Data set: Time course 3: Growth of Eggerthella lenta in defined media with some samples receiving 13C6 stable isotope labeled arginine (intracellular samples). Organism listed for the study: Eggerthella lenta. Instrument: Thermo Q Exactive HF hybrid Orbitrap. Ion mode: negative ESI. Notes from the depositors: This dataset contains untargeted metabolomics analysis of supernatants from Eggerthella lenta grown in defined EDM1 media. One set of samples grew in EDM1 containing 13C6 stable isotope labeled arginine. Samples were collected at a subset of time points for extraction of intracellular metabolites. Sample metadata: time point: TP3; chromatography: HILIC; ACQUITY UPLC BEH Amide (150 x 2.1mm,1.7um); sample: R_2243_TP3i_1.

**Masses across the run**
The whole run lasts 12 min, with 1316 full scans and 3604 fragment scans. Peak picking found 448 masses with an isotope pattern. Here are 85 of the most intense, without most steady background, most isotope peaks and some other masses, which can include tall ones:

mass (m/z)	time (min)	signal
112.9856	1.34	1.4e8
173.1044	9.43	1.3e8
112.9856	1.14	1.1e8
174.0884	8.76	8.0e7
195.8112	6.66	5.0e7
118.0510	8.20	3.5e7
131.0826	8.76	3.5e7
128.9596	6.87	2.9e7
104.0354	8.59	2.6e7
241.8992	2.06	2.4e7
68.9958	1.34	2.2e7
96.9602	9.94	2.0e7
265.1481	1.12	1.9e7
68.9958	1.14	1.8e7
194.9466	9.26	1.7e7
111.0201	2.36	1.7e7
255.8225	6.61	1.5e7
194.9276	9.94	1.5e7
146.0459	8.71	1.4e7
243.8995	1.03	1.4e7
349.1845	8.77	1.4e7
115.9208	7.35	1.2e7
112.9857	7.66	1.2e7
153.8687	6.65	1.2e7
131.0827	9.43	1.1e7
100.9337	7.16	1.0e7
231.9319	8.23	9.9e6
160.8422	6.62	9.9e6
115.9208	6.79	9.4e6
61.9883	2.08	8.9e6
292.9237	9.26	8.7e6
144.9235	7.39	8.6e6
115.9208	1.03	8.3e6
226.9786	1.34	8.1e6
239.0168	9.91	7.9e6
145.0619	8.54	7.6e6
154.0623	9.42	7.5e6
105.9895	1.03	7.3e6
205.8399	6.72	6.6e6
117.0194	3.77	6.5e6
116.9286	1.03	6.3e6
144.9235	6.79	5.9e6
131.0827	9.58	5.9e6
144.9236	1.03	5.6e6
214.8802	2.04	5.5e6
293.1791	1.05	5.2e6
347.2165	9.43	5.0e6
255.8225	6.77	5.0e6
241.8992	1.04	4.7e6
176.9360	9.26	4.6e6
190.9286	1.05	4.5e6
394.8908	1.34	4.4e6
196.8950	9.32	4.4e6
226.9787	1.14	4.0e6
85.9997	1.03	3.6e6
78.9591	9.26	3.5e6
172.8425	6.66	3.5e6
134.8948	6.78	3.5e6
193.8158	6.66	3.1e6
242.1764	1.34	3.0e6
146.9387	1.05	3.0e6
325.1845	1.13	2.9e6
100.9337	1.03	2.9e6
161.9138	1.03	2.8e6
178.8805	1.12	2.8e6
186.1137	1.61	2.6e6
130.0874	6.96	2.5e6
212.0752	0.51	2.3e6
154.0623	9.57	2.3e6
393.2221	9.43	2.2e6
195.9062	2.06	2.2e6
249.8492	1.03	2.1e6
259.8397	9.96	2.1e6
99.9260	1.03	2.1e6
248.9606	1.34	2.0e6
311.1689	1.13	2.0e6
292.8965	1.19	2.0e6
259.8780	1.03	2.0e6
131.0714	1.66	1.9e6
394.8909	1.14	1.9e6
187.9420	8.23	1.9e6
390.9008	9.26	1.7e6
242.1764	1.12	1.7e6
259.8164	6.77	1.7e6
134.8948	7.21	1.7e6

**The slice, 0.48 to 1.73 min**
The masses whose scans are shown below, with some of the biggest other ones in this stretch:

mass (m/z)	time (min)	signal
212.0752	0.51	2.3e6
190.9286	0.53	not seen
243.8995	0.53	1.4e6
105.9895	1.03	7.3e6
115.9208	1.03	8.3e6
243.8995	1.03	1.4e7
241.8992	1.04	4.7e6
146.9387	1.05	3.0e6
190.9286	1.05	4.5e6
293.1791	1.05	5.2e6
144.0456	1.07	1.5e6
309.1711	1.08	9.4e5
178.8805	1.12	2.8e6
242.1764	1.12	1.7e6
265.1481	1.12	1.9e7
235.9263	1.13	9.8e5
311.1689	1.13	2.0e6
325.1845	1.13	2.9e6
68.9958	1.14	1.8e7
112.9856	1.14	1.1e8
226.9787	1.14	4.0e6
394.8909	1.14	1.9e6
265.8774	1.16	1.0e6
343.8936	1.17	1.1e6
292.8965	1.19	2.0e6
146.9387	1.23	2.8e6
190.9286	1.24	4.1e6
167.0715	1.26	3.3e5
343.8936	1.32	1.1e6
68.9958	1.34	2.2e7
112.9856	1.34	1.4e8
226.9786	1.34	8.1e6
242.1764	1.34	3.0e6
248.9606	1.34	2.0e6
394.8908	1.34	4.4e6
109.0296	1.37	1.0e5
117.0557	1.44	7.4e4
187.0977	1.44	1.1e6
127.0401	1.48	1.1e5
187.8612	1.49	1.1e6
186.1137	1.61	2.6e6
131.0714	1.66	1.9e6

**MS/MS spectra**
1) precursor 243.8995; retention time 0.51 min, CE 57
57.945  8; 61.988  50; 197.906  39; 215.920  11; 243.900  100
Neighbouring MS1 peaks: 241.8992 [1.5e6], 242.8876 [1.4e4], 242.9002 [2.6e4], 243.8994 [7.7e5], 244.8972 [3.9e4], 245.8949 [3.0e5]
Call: Reads as inorganic or metal-containing ion.

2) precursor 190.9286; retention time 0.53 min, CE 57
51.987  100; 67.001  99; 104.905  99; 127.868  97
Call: Reads as inorganic or metal-containing ion.

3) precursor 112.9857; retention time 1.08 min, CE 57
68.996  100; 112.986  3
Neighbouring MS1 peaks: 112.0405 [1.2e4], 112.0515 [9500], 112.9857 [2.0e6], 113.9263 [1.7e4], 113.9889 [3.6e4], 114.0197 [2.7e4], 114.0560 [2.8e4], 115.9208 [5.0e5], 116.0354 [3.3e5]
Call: Ion formula C2F3O2-; adduct and structure open. May be an in-source fragment.
Peaks: 68.996 CF3-; 112.986 C2F3O2- (precursor)

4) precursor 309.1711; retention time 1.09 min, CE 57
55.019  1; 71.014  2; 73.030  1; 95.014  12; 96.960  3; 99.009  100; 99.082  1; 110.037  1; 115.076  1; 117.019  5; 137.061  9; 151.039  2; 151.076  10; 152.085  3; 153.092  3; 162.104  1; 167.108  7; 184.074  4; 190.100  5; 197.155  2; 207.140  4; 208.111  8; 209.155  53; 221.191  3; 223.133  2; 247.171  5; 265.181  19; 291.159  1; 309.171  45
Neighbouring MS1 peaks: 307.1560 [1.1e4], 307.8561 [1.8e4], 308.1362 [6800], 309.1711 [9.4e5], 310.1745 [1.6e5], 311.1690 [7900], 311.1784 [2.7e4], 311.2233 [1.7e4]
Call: Ion formula C17H25O5-; adduct and structure open.
Peaks: 95.014 C5H3O2-; 99.009 C4H3O3-; 117.019 C4H5O4-; 137.061 C8H9O2-; 151.076 C9H11O2-; 167.108 C10H15O2-; 209.155 C13H21O2-; 247.171 C16H23O2-; 265.181 C16H25O3-; 309.171 C17H25O5- (precursor)

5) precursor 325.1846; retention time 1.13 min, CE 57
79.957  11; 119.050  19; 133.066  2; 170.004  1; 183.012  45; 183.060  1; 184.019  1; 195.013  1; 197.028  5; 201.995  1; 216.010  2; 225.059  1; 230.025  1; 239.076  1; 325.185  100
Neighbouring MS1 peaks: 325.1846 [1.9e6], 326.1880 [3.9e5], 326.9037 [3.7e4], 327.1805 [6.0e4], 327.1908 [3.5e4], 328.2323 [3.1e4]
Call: Ion C18H29O3S-, likely [M-H]- of C18H30O3S; structure open.
Chance of each structure for C18H30O3S [M-H]-: 4-dodecan-3-ylbenzenesulfonic acid, CCCCCCCCCC(CC)c1ccc(S(=O)(=O)O)cc1, p=0.14; 2-dodecan-3-ylbenzenesulfonic acid, CCCCCCCCCC(CC)c1ccccc1S(=O)(=O)O, p=0.05; 4-dodecan-2-ylbenzenesulfonic acid, CCCCCCCCCCC(C)c1ccc(S(=O)(=O)O)cc1, p=0.05; not listed, p=0.76
Peaks: 119.050 C8H7O-; 133.066 C9H9O-; 183.012 C8H7O3S-; 197.028 C9H9O3S-; 325.185 C18H29O3S- (precursor)

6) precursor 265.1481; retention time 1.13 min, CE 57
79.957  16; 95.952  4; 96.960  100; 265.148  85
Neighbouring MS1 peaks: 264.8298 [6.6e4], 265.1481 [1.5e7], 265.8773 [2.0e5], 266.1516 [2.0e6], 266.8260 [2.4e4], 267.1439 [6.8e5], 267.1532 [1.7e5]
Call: Dodecyl sulfate, CCCCCCCCCCCCOS(=O)(=O)O or a close isomer (C12H26O4S, [M-H]-). Class: Organic sulfuric acids and derivatives.
Peaks: 96.960 HO4S-; 265.148 C12H25O4S- (precursor)

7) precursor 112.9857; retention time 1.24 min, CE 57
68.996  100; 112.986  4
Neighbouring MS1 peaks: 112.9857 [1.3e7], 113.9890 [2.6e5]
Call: [M-H]- of C2HF3O2, probably Trifluoroacetic acid, O=C(O)C(F)(F)F. Class: Carboxylic acids and derivatives. A better scan would help confirm this.
Chance of each structure for C2HF3O2 [M-H]-: Trifluoroacetic acid, O=C(O)C(F)(F)F, p=0.72; not listed, p=0.28
Peaks: 68.996 CF3-; 112.986 C2F3O2- (precursor)

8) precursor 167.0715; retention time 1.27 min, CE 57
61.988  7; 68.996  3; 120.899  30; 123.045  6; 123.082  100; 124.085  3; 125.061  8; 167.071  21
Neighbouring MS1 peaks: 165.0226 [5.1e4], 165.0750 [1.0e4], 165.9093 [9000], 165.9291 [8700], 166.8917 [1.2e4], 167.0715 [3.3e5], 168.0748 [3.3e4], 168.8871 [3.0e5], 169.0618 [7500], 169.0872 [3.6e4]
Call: Ion C9H11O3-, likely [M-H]- of C9H12O3; structure open.
Peaks: 123.045 C7H7O2-; 123.082 C8H11O-; 125.061 C7H9O2-; 167.071 C9H11O3- (precursor)

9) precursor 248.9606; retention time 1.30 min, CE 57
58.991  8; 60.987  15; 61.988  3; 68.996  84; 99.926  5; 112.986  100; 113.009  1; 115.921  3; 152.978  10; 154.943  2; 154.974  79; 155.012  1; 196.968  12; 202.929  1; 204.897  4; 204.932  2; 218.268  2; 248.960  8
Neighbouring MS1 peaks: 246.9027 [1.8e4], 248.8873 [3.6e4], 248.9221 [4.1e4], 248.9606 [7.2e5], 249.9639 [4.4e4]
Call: Appears at about the same time as scan 7, and the two masses fit one molecule, C2HF3O2, as [M-H]- there and [2M+Na-2H]- here. That would make the ion C4F6NaO4-.
Peaks: 68.996 CF3-; 112.986 C2F3O2-; 154.974 C2F4NaO2-; 248.960 C4F6NaO4- (precursor)

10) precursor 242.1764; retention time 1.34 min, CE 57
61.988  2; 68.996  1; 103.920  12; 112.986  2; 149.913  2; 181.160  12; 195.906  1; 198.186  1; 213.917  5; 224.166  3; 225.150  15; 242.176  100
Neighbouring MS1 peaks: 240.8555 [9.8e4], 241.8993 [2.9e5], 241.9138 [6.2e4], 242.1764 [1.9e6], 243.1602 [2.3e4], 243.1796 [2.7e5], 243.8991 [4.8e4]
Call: Ion formula C13H24NO3-; adduct and structure open. Class: Fatty Acyls.
Peaks: 181.160 C12H21O-; 198.186 C12H24NO-; 224.166 C13H22NO2-; 225.150 C13H21O3-; 242.176 C13H24NO3- (precursor)

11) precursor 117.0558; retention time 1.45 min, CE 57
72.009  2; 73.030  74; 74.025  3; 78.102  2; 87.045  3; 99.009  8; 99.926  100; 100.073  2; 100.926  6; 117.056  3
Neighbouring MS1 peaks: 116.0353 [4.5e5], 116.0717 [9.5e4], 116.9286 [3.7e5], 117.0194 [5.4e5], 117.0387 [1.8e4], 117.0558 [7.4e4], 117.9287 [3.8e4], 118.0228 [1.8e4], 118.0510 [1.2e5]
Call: Tentative composition C5H9O3-. This spectrum alone may not be enough to confirm it. The spectrum may be mixed.

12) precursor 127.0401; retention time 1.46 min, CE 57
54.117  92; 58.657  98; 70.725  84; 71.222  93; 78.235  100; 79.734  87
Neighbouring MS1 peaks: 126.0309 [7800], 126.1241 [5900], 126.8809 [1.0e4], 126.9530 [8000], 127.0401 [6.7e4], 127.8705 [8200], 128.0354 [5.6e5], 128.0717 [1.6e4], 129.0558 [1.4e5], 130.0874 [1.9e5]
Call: Ion formula C6H7O3-; adduct and structure open. A better scan would help confirm this. Some main peaks are unassigned, so the spectrum may be mixed.

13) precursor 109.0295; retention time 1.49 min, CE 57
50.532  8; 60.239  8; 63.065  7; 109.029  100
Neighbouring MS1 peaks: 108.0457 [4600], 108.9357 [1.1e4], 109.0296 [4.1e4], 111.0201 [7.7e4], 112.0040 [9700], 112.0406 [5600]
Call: Ion formula C6H5O2-; adduct and structure open. A better scan would help confirm this.

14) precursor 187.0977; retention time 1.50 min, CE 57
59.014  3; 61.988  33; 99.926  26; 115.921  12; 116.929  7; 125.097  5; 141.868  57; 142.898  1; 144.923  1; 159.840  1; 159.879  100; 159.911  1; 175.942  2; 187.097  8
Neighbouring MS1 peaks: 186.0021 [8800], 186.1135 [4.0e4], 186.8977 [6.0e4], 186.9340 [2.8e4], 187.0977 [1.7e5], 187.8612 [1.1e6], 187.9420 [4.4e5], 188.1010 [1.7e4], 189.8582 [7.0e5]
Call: Tentative composition C9H15O4-. Some main peaks are unassigned, so the spectrum may be mixed.

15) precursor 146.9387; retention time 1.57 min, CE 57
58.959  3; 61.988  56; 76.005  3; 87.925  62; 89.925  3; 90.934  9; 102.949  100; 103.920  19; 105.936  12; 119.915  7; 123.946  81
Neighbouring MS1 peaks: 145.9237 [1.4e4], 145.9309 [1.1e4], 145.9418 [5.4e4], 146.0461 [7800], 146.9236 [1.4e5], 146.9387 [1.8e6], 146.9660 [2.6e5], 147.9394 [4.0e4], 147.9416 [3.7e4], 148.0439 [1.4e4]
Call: Reads as inorganic or metal-containing ion.

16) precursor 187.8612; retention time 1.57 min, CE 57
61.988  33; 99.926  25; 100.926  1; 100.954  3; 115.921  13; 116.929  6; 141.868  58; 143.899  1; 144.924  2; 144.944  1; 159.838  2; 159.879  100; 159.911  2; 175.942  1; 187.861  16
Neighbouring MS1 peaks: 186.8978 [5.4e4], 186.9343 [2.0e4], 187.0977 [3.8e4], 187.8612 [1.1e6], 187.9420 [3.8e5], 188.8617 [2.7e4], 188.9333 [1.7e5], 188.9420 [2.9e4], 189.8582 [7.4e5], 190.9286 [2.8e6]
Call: Reads as inorganic or metal-containing ion.

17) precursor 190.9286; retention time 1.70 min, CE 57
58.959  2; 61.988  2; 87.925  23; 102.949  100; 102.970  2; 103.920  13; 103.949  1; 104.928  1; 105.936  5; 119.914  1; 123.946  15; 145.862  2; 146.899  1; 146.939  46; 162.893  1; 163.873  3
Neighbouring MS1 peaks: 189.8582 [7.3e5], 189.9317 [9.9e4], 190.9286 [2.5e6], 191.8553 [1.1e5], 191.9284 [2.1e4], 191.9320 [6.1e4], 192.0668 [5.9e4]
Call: Reads as inorganic or metal-containing ion.

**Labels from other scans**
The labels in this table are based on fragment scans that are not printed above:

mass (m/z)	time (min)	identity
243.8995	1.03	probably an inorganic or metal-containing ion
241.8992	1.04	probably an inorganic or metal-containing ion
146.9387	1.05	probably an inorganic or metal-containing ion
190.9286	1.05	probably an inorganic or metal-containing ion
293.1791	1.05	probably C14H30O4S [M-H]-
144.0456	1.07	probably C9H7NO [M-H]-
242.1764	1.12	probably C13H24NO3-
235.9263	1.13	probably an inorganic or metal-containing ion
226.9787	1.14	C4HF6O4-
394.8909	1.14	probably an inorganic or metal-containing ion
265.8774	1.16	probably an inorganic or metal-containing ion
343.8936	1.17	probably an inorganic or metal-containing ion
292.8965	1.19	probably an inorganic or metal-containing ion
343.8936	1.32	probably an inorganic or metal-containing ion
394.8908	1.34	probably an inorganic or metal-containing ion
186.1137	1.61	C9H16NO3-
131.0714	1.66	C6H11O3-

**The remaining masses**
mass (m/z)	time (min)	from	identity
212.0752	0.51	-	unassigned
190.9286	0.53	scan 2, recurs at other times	probably an inorganic or metal-containing ion (not in the survey scan, so doubtful) (perhaps background, or a peak's tail)
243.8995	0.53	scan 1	probably an inorganic or metal-containing ion
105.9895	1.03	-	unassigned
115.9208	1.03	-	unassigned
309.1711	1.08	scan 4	C17H25O5-
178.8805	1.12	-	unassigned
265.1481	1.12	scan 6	Dodecyl sulfate or an isomer, C12H26O4S [M-H]-, usually a lab contaminant
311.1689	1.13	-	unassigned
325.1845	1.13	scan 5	probably C18H30O3S [M-H]-
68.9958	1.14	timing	probably an in-source fragment of the molecule that gives 112.9856 (C2F3O2-)
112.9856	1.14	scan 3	probably C2F3O2-
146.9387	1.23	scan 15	probably an inorganic or metal-containing ion
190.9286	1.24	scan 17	probably an inorganic or metal-containing ion
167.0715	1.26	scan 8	probably C9H12O3 [M-H]-
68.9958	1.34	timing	probably an in-source fragment of the molecule that gives 112.9856 (likely Trifluoroacetic acid), usually a lab contaminant
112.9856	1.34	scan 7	likely Trifluoroacetic acid, C2HF3O2 [M-H]-, usually a lab contaminant
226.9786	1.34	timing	probably [2M-H]- of the molecule that gives 112.9856 (likely Trifluoroacetic acid), usually a lab contaminant
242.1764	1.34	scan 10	C13H24NO3-
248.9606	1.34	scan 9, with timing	probably [2M+Na-2H]- of the molecule that gives 112.9856 (likely Trifluoroacetic acid), usually a lab contaminant
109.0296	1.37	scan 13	probably C6H5O2-
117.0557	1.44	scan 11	tentatively C5H9O3- (the spectrum may be mixed)
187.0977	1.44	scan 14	tentatively C9H15O4- (the spectrum may be mixed)
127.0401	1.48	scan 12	probably C6H7O3- (the spectrum may be mixed)
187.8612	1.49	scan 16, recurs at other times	probably an inorganic or metal-containing ion (perhaps background, or a peak's tail)

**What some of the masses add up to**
- At 1.34 min, 4 masses probably come from one molecule, likely Trifluoroacetic acid (C2HF3O2), usually a lab contaminant: 112.9856 [M-H]-, 226.9786 [2M-H]-, 248.9606 [2M+Na-2H]- and 68.9958 fragment.